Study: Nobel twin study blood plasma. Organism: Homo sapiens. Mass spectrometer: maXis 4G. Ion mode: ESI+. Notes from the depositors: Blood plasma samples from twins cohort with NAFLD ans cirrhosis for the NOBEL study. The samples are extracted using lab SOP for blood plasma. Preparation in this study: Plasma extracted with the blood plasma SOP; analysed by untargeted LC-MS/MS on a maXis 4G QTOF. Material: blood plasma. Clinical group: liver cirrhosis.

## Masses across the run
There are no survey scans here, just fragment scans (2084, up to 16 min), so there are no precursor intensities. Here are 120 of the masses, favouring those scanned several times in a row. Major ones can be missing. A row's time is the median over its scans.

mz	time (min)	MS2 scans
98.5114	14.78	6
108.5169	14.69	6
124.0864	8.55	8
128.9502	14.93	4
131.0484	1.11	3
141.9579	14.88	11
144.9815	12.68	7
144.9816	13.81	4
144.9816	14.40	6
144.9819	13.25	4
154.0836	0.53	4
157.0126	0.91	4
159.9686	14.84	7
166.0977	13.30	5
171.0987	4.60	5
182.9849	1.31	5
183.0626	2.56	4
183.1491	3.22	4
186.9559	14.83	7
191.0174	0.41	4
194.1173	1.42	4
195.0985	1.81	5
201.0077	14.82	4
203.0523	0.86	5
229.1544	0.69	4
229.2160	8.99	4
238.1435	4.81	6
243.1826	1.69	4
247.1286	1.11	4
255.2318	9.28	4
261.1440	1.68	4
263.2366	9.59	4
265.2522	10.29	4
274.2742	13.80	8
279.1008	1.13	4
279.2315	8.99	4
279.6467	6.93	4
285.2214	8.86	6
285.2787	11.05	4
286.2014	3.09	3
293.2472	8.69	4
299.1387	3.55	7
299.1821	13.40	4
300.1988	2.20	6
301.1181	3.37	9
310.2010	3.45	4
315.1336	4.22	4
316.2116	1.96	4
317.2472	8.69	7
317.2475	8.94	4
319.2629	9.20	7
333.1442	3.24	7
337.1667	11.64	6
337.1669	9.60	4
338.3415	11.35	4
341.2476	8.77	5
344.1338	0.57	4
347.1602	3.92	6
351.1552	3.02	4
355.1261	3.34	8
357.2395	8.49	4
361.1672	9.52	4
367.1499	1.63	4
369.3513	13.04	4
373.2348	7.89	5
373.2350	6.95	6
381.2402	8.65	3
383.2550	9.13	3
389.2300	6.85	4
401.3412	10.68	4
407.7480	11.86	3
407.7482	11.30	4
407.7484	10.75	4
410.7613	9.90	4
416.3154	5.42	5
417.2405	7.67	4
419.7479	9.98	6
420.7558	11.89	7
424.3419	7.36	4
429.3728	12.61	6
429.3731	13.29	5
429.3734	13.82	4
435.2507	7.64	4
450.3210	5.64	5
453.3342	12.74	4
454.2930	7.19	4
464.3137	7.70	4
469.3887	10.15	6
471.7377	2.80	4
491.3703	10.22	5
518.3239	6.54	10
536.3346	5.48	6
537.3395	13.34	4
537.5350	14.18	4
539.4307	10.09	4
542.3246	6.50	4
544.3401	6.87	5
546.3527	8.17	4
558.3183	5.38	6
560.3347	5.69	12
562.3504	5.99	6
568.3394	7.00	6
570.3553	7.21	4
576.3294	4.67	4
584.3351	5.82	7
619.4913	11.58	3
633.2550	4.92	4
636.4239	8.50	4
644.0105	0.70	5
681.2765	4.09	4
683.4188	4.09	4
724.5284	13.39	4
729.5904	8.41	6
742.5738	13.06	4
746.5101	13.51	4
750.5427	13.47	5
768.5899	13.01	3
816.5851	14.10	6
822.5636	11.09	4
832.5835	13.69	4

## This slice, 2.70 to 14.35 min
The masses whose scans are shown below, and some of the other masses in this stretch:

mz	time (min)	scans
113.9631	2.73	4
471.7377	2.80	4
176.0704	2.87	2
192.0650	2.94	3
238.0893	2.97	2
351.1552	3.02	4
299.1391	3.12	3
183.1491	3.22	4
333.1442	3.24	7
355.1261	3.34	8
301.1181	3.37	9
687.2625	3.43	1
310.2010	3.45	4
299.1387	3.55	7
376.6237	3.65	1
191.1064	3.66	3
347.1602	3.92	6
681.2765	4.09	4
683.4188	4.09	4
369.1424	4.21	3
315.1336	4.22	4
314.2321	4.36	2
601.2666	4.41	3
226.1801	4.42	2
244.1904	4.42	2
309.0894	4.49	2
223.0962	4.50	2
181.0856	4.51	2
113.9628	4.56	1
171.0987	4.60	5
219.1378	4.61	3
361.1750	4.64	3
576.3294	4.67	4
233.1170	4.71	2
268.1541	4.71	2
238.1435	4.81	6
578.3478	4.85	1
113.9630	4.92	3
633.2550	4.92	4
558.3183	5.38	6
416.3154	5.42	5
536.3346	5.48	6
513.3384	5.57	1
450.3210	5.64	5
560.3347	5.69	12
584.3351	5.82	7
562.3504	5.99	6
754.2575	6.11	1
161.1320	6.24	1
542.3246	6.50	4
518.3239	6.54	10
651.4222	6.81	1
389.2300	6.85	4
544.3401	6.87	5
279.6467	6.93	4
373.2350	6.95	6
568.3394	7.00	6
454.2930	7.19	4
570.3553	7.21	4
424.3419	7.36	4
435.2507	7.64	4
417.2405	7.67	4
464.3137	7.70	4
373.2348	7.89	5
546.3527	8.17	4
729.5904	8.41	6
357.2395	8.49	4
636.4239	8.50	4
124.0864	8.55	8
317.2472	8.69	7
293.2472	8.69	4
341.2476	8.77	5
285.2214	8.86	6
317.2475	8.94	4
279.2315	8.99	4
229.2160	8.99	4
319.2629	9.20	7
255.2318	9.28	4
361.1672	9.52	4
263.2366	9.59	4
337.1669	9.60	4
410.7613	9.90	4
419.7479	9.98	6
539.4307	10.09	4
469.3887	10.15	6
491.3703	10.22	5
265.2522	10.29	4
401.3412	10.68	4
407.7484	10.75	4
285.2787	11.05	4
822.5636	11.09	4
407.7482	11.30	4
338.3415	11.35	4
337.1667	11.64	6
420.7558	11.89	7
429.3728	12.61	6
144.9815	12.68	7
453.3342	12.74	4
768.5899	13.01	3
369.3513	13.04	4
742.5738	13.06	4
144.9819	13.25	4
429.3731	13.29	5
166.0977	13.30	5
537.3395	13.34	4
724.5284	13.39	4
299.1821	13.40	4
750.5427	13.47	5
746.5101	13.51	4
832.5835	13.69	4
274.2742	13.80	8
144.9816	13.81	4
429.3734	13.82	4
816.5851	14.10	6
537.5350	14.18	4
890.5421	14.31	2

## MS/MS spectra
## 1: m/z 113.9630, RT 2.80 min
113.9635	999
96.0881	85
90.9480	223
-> Likely iron adduct ion: FeC2H4NO+. A better scan would help confirm this.

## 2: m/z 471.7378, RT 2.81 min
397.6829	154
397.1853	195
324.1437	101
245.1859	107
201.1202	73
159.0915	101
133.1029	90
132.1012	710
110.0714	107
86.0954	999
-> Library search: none. No formula scored well. Low-mass fragments fit 132.1012 C6H14NO2+, 86.0954 C5H12N+.

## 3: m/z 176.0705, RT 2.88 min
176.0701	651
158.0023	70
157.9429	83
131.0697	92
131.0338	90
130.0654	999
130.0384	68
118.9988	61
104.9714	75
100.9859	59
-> Likely Indole-3-acetic acid, O=C(O)Cc1c[nH]c2ccccc12 (C10H9NO2, [M+H]+). Likely class: Indoles and derivatives. A better scan would help confirm this.
Candidates for C10H9NO2 [M+H]+, with the chance of each:
- Indole-3-acetic acid, O=C(O)Cc1c[nH]c2ccccc12 0.71
- other 0.29
Fragment ions:
- 130.0654 C9H8N+ indolylmethyl (quinolinium)
- 176.0701 C10H10NO2+ precursor

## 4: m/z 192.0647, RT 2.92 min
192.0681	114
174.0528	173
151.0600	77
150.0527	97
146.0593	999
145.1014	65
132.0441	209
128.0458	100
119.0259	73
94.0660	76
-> Ion C10H10NO3+, likely [M+H]+ of C10H9NO3; structure open. A better scan would help confirm this.
Candidates for C10H9NO3 [M+H]+, with the chance of each:
- (2-oxo-2,3-dihydro-1H-indol-3-yl)acetic acid, O=C(O)CC1C(O)=Nc2ccccc21 0.24
- 2-oxo-1,2,3,4-tetrahydroquinoline-4-carboxylic acid, O=C(O)C1CC(O)=Nc2ccccc21 0.03
- other 0.73
Fragment ions:
- 132.0441 C8H6NO+ (C2H4O2 lost)
- 146.0593 C9H8NO+ (CH2O2 lost)

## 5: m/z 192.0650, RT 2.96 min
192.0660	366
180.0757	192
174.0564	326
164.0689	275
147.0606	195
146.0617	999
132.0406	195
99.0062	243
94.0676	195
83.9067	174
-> Tentative composition C10H10NO3+. Some main peaks are unassigned, so the spectrum may be mixed.

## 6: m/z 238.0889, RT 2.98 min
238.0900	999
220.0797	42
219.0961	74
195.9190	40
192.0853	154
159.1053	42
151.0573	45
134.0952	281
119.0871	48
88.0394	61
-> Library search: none. No formula scored well. Low-mass fragments fit 134.0952 C9H12N+, 88.0394 C3H6NO2+.

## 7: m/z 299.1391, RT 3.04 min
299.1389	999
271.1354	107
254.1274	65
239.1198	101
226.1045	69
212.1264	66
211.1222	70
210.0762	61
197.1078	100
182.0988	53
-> Tentative composition C17H19N2O3+.

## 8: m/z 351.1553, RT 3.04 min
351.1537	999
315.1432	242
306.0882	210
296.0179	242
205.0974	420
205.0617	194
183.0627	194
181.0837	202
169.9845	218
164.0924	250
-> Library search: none. No formula scored well. Precursor loses C6H10O4 to 205.0974. Low-mass fragments fit 164.0924 C7H10N5+.

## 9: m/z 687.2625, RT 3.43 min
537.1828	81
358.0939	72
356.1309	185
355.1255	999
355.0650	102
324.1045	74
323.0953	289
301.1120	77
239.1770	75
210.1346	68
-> Tentative composition C34H40N4NaO10+. Another ion of the same compound would help confirm this.
Fragment ions:
- 324.1045 C13H19NNaO7+
- 355.1255 C17H20N2NaO5+
- 358.0939 C22H13N3NaO+

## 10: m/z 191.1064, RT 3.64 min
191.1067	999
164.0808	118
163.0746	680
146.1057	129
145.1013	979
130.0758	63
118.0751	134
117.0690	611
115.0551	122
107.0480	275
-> Ion C12H15O2+, likely [M+H]+ of C12H14O2; structure open. A better scan would help confirm this.
Fragment ions:
- 107.0480 C7H7O+ (C5H8O lost)
- 117.0690 C9H9+ (C3H6O2 lost)
- 145.1013 C11H13+ (CH2O2 lost)
- 163.0746 C10H11O2+ (C2H4 lost)
- 191.1067 C12H15O2+ precursor

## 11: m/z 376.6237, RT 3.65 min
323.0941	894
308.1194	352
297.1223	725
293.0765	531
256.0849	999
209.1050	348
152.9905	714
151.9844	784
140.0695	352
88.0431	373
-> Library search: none. No formula scored well.

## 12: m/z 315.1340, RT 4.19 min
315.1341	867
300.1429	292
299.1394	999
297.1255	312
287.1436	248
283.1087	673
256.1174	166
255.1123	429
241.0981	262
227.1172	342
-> Ion C17H19N2O4+, likely [M+H]+ of C17H18N2O4; structure open.

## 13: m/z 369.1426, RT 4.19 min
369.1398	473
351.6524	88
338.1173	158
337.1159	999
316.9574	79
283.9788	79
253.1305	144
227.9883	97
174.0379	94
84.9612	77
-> Tentative composition C18H22N2NaO5+. Another ion of the same compound would help confirm this.

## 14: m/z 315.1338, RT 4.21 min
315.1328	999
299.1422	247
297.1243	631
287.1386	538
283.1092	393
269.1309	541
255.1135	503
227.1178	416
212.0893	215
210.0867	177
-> Ion C17H19N2O4+, likely [M+H]+ of C17H18N2O4; structure open.

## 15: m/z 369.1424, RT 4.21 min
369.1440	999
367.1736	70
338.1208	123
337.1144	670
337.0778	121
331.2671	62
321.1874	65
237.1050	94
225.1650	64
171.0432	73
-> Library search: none. No formula scored well. Precursor loses CH4O to 337.1144.

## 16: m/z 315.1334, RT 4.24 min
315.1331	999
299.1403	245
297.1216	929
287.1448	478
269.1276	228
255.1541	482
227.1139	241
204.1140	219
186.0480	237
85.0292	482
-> Ion C17H19N2O4+, likely [M+H]+ of C17H18N2O4; structure open.

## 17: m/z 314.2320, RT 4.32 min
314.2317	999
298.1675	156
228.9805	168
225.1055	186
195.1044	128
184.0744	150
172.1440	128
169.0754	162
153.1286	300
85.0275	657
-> Tentative composition C17H32NO4+.

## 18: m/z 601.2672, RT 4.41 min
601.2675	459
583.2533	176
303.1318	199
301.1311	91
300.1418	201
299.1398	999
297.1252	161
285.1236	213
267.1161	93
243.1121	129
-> Tentative composition C33H37N4O7+. A better scan would help confirm this.
Fragment ions:
- 243.1121 C14H15N2O2+
- 267.1161 C21H15+
- 285.1236 C19H15N3+•
- 297.1252 C22H17O+
- 299.1398 C20H17N3+•
- 301.1311 C20H17N2O+
- 303.1318 C16H19N2O4+
- 583.2533 C33H35N4O6+ (H2O lost)
- 601.2675 C33H37N4O7+ precursor

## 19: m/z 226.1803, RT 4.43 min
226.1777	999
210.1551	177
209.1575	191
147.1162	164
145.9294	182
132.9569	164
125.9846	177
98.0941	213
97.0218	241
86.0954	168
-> Tentative composition C13H24NO2+.

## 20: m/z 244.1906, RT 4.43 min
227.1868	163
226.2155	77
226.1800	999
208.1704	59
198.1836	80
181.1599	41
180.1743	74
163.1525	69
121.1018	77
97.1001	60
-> The ion is C13H26NO3+. A better scan would help confirm this.

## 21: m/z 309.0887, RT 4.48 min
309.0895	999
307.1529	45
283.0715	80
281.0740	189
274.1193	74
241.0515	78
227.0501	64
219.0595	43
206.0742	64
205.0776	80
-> Tentative composition C17H14ClN4+. A better scan would help confirm this.

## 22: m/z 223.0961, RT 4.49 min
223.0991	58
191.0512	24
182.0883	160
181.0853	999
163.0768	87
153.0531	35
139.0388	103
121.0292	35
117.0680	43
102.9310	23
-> The ion is C12H15O4+. A better scan would help confirm this.
Fragment ions:
- 139.0388 C7H7O3+ (C5H8O lost)
- 181.0853 C10H13O3+ (C2H2O lost)

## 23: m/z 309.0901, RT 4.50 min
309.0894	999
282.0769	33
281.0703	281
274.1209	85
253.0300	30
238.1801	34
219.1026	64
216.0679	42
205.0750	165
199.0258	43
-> Tentatively alprazolam, Cc1nnc2n1-c1ccc(Cl)cc1C(c1ccccc1)=NC2 (C17H13ClN4, [M+H]+). Likely class: Benzodiazepines.
Candidates for C17H13ClN4 [M+H]+, with the chance of each:
- alprazolam, Cc1nnc2n1-c1ccc(Cl)cc1C(c1ccccc1)=NC2 0.56
- Cc1nnc2n1-c1ccccc1C(c1ccc(Cl)cc1)=NC2 0.03
- other 0.41
Fragment ions:
- 205.0750 C14H9N2+
- 216.0679 C15H8N2+•
- 219.1026 C16H13N+•
- 274.1209 C17H14N4+•
- 281.0703 C16H12ClN3+•
- 282.0769 C16H13ClN3+ (HCN lost)
- 309.0894 C17H14ClN4+ precursor

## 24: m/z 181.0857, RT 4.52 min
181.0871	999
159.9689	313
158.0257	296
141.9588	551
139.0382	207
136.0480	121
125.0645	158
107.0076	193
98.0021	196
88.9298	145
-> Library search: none. No formula scored well. Precursor loses C3H6 to 139.0382. Low-mass fragments fit 139.0382 C7H7O3+.

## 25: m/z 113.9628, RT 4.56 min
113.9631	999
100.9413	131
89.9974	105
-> Likely iron adduct ion: FeC2H4NO+. A better scan would help confirm this.

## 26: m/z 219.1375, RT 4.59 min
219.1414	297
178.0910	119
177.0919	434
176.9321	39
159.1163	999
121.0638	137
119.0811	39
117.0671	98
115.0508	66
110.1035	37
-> Tentative composition C14H19O2+. This spectrum alone may not be enough to confirm it.
Fragment ions:
- 121.0638 C8H9O+ (C6H10O lost)
- 159.1163 C12H15+ (C2H4O2 lost)

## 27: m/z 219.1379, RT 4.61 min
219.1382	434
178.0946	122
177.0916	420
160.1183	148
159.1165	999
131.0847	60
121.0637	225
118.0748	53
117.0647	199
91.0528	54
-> Tentative composition C14H19O2+. This spectrum alone may not be enough to confirm it.
Fragment ions:
- 91.0528 C7H7+
- 121.0637 C8H9O+ (C6H10O lost)
- 131.0847 C10H11+ (C4H8O2 lost)
- 159.1165 C12H15+ (C2H4O2 lost)
- 219.1382 C14H19O2+ precursor

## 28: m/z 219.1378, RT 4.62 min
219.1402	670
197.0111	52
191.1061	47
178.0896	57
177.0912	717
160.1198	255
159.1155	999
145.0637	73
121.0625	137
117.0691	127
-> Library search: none. No formula scored well. Precursor loses C3H6 to 177.0912, C2H4O2 to 159.1155. Low-mass fragments fit 159.1155 C12H15+, 117.0691 C9H9+.

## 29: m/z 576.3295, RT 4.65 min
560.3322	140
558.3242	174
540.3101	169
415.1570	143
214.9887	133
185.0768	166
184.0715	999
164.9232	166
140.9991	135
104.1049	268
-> Tentative composition C28H51NO9P+.

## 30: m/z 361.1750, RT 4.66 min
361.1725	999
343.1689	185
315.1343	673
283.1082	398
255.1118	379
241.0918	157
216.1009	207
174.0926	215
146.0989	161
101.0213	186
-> The ion is C19H25N2O5+. A better scan would help confirm this.

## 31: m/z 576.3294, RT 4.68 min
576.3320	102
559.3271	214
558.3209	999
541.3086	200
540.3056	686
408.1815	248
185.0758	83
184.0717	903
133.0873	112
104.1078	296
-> The ion is C28H51NO9P+. A better scan would help confirm this.

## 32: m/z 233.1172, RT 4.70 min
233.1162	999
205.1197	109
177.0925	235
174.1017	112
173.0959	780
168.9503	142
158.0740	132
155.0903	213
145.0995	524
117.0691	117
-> The ion is C14H17O3+.
Fragment ions:
- 117.0691 C9H9+
- 145.0995 C11H13+ (C3H4O3 lost)
- 173.0959 C12H13O+ (C2H4O2 lost)
- 233.1162 C14H17O3+ precursor

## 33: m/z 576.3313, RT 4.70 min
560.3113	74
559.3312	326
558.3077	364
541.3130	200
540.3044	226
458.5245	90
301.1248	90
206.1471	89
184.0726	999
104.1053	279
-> The ion is C28H51NO9P+. A better scan would help confirm this.
Fragment ions:
- 184.0726 C5H15NO4P+
- 540.3044 C28H47NO7P+ (2 H2O lost)
- 541.3130 C28H48NO7P+•

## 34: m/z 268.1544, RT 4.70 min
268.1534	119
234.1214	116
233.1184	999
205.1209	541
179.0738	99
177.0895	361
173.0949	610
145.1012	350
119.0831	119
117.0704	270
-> Tentative composition C14H22NO4+. A better scan would help confirm this.
Fragment ions:
- 145.1012 C11H13+
- 173.0949 C12H13O+
- 177.0895 C11H13O2+ (C3H9NO2 lost)
- 205.1209 C13H17O2+ (CH5NO2 lost)
- 268.1534 C14H22NO4+ precursor

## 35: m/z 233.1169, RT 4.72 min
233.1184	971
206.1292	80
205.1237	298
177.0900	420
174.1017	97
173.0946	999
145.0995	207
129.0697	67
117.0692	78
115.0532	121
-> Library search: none. Formula candidates: C14H17O3+, score 0.69. Assuming C14H17O3+: fragment formulas: 177.0900 C11H13O2+, 173.0946 C12H13O+, 145.0995 C11H13+, 129.0697 C10H9+, 117.0692 C9H9+, 115.0532 C9H7+. Precursor loses C2H4O2 to 173.0946.

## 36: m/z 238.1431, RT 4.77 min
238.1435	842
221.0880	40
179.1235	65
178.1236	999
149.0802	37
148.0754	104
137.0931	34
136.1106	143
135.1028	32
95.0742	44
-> The ion is C13H20NO3+. A better scan would help confirm this.

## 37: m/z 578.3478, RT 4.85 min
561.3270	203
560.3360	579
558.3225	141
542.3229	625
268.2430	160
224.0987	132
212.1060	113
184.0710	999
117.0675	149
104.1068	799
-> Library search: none. No formula scored well. Precursor loses H2O to 560.3360. Low-mass fragments fit 104.1068 C5H14NO+.

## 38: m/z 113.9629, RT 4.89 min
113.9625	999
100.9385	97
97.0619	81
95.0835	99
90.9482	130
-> Reads as inorganic or metal-containing ion. A better scan would help confirm this.

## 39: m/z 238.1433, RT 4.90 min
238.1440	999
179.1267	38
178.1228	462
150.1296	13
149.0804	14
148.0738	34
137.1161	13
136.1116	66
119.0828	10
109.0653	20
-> The ion is C13H20NO3+. A better scan would help confirm this.

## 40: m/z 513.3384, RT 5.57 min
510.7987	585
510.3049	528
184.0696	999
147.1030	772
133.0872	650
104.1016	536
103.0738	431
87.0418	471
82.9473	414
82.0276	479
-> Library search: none. No formula scored well.

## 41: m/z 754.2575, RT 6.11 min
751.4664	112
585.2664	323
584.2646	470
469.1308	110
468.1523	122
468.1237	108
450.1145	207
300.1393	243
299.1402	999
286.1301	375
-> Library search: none. No formula scored well.

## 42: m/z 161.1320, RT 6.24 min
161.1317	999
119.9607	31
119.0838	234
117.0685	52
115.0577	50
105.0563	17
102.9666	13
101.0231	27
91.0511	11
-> The ion is C12H17+. A better scan would help confirm this.

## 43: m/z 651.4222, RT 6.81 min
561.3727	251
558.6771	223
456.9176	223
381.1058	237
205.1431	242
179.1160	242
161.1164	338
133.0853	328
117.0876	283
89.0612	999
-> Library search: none. No formula scored well. Low-mass fragments fit 161.1164 C8H17O3+, 133.0853 C6H13O3+.

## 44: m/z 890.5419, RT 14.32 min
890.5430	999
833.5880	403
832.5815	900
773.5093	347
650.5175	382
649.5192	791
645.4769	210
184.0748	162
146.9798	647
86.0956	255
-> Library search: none. No formula scored well. Low-mass fragments fit 86.0956 C5H12N+.

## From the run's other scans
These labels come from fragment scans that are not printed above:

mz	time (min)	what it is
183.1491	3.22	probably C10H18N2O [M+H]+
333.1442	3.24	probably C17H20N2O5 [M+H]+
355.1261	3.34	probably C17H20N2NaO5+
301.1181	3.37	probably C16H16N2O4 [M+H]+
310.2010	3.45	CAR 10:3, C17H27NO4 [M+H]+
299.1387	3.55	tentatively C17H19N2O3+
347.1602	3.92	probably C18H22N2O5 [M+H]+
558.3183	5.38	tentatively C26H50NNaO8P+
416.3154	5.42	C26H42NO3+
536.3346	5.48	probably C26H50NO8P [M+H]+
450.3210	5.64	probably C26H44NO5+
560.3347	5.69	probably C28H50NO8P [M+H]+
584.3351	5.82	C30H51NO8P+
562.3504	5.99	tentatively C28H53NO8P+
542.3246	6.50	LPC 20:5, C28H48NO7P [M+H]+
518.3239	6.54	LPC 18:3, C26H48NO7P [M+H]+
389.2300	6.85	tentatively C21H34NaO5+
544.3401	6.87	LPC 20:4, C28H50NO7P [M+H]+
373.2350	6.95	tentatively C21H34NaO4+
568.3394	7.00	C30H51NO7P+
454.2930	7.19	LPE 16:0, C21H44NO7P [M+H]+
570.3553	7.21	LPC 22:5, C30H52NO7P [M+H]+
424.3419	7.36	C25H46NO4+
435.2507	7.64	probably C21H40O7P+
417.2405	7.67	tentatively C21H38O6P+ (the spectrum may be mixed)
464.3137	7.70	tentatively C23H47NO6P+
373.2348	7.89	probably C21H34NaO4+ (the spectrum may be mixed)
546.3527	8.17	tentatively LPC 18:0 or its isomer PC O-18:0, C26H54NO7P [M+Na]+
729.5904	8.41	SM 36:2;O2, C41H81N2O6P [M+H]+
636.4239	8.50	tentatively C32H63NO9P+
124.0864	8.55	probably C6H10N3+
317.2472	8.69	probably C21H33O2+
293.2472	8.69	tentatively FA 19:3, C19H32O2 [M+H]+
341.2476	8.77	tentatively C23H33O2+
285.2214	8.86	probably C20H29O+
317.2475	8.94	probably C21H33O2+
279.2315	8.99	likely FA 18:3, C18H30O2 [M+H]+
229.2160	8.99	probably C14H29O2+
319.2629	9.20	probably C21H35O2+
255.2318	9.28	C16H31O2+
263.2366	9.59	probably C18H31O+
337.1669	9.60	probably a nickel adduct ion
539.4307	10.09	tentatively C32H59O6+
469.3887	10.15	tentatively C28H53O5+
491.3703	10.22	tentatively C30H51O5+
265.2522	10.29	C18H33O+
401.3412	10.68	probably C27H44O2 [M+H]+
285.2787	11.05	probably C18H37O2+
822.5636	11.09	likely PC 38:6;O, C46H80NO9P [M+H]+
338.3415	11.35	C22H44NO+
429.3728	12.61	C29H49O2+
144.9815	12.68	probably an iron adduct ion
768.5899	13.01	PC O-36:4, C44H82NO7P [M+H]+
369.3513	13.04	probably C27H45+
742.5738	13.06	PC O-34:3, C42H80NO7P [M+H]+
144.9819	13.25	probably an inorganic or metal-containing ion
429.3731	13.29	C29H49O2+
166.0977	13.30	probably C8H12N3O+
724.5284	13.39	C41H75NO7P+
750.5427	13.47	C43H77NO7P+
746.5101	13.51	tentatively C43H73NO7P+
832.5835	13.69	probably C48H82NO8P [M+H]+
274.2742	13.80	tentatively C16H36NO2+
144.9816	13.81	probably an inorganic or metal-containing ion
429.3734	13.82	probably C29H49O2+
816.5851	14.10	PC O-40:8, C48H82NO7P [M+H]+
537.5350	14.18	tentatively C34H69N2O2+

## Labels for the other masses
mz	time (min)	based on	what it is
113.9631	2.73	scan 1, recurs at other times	probably an iron adduct ion (perhaps background, or a peak's tail)
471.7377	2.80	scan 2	unknown
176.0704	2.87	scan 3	likely Indole-3-acetic acid, C10H9NO2 [M+H]+
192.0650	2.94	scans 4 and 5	probably C10H9NO3 [M+H]+
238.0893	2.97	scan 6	unknown
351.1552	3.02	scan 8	unknown
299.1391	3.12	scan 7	tentatively C17H19N2O3+
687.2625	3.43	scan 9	tentatively C34H40N4NaO10+
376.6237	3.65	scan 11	unknown
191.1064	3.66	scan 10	probably C12H14O2 [M+H]+
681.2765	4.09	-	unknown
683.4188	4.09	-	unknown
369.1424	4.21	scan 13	tentatively C18H22N2NaO5+
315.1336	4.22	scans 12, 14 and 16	probably C17H18N2O4 [M+H]+
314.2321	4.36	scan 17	tentatively C17H32NO4+
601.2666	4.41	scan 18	tentatively C33H37N4O7+
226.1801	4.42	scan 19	tentatively C13H24NO2+
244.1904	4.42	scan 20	probably C13H26NO3+
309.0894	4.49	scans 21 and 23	tentatively alprazolam, C17H13ClN4 [M+H]+
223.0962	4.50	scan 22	probably C12H15O4+
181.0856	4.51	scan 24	unknown
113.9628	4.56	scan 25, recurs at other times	probably an iron adduct ion (perhaps background, or a peak's tail)
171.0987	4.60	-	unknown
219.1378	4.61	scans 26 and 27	tentatively C14H19O2+
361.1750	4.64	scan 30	probably C19H25N2O5+
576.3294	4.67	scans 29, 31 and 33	tentatively C28H51NO9P+
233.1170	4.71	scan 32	C14H17O3+
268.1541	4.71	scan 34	tentatively C14H22NO4+
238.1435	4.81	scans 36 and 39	probably C13H20NO3+
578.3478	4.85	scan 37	unknown
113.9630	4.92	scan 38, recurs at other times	probably an inorganic or metal-containing ion (perhaps background, or a peak's tail)
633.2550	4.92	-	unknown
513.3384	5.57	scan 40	unknown
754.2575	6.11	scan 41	unknown
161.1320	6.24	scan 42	probably C12H17+
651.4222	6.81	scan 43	unknown
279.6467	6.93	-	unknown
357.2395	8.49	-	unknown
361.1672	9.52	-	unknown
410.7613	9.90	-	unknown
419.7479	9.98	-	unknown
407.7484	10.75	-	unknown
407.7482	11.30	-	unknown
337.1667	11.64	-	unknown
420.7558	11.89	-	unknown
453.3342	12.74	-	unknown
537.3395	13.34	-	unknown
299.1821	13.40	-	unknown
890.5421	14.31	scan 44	unknown